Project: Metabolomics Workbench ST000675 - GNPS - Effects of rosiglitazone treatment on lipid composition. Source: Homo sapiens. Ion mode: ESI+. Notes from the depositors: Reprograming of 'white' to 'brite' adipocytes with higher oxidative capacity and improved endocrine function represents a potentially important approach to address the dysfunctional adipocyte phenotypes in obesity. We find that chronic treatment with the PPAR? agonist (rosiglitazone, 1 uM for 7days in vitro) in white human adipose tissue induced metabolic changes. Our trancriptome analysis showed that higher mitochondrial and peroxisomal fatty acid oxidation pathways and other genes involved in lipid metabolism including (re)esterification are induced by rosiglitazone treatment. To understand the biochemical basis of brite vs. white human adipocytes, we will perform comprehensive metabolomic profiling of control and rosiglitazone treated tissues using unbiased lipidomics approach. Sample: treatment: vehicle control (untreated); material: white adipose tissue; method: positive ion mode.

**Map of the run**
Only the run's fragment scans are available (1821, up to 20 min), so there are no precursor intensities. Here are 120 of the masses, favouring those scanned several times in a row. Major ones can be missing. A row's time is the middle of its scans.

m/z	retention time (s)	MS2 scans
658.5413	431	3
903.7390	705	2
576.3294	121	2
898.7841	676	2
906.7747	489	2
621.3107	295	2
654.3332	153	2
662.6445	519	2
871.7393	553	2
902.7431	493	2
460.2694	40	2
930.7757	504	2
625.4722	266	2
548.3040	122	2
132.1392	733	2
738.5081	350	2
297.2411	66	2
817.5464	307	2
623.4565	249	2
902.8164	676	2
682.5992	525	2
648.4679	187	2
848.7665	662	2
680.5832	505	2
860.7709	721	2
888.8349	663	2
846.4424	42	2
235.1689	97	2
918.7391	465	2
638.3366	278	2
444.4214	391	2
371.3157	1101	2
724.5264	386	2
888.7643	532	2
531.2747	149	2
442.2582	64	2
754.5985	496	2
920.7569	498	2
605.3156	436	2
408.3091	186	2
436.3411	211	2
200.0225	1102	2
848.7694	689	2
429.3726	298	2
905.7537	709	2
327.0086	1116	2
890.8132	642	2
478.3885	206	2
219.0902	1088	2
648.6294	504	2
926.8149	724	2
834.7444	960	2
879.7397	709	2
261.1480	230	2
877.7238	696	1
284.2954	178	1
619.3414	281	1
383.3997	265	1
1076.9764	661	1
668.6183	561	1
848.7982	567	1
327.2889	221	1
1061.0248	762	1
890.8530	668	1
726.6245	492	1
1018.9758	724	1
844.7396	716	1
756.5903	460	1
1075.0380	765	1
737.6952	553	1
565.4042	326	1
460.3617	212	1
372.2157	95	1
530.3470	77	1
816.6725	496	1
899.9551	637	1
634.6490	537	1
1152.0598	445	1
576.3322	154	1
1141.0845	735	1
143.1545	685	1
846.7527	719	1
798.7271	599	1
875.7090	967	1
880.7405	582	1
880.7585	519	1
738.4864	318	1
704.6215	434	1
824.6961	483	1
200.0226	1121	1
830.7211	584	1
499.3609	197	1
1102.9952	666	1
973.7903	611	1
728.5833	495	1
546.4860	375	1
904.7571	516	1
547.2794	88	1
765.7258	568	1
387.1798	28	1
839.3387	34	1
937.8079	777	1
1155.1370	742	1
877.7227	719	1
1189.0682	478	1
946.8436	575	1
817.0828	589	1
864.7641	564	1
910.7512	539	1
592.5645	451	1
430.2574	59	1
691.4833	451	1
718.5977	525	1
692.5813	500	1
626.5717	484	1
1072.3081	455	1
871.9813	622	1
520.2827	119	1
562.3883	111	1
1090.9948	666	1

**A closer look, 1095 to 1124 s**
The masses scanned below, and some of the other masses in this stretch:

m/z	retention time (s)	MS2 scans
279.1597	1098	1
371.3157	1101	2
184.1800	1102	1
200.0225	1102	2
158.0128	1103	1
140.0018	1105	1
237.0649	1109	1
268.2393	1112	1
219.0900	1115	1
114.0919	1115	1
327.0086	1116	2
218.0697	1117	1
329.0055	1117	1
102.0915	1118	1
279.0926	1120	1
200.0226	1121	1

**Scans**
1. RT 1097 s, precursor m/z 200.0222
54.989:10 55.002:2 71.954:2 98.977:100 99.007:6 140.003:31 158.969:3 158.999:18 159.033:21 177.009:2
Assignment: Probably not a sample metabolite as such: calcium adduct ion, CaC6H10NO4+. Confidence 0.80.

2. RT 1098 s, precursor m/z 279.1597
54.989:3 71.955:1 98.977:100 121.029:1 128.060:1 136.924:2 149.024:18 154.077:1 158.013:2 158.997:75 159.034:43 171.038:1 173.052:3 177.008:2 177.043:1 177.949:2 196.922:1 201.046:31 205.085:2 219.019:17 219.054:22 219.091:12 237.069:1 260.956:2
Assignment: Probably not a sample metabolite as such: calcium adduct ion, CaC10H27N2O4+. Confidence 0.73.

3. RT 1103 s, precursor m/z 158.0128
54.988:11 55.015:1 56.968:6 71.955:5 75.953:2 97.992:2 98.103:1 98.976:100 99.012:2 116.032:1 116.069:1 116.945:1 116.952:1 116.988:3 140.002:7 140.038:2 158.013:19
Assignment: Likely inorganic or metal-containing ion. Confidence 0.80.

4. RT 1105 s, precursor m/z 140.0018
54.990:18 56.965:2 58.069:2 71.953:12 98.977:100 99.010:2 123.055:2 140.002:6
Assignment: Likely inorganic or metal-containing ion. Confidence 0.80.

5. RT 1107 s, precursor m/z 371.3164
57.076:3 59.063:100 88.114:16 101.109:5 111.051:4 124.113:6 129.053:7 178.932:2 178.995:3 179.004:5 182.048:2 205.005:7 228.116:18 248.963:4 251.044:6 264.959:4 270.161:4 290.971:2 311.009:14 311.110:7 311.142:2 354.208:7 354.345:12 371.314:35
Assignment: Ion formula probably C22H43O4+. This spectrum alone may not be enough to confirm it. Some main peaks are unassigned, so the spectrum may be mixed.

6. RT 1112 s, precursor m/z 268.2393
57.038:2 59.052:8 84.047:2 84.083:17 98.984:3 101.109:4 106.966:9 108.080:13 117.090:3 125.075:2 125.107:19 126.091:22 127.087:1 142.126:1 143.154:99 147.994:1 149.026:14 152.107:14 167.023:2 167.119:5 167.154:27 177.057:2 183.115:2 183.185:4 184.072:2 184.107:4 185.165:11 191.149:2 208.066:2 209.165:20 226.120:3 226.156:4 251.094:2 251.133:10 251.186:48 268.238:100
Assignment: By mass alone: 143.154 C8H19N2+, 125.107 C7H13N2+, 108.080 C7H10N+.

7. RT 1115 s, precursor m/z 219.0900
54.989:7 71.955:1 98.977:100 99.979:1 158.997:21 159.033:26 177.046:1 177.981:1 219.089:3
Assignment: Likely metal adduct ion. Confidence 0.71.

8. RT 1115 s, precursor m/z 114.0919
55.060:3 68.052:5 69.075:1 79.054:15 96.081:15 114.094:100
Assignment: Neutral losses: H2O to 96.081. By mass alone: 96.081 C6H10N+.

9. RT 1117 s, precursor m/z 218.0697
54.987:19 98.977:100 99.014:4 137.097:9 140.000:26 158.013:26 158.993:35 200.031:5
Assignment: Probably not a sample metabolite as such: calcium adduct ion, CaC7H16NO4+. Confidence 0.62.

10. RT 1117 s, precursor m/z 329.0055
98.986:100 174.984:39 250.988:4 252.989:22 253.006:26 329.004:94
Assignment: Likely inorganic or metal-containing ion. Confidence 0.80.

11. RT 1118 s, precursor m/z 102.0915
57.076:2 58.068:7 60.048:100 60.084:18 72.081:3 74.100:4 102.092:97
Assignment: Ion formula probably C5H12NO+.

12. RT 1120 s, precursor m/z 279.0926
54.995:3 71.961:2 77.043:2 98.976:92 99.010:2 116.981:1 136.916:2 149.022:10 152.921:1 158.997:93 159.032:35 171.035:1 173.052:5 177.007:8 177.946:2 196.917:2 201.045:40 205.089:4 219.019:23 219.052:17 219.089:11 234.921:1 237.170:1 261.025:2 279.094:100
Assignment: The ion is C18H16OP+. Some main peaks are unassigned, so the spectrum may be mixed.

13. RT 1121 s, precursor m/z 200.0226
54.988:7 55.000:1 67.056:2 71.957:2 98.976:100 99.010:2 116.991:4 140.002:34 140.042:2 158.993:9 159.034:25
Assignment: Probably not a sample metabolite as such: calcium adduct ion, CaC6H10NO4+. Confidence 0.80.

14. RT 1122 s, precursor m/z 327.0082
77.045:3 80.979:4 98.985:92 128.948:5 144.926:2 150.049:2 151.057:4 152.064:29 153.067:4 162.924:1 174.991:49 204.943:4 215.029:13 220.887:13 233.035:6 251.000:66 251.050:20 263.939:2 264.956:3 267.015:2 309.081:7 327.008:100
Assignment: Ion formula probably C9H19Cl3O4P+. This scan alone may not settle the call.

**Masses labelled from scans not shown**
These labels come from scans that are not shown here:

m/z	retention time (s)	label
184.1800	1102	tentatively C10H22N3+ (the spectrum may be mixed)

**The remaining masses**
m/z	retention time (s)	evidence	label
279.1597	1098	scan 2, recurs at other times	probably a calcium adduct ion (perhaps background, or a peak's tail)
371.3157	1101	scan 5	tentatively C22H43O4+ (the spectrum may be mixed)
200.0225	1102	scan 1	probably a calcium adduct ion
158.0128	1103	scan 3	probably an inorganic or metal-containing ion
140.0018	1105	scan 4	probably an inorganic or metal-containing ion
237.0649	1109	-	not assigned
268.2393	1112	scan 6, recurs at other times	not assigned (perhaps background, or a peak's tail)
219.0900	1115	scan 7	probably a metal adduct ion
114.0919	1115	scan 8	not assigned
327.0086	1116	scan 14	tentatively C9H19Cl3O4P+
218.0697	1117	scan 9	probably a calcium adduct ion
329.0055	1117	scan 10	probably an inorganic or metal-containing ion
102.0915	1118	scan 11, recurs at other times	tentatively C5H12NO+ (perhaps background, or a peak's tail)
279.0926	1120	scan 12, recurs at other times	probably C18H16OP+ (the spectrum may be mixed) (perhaps background, or a peak's tail)
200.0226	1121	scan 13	probably a calcium adduct ion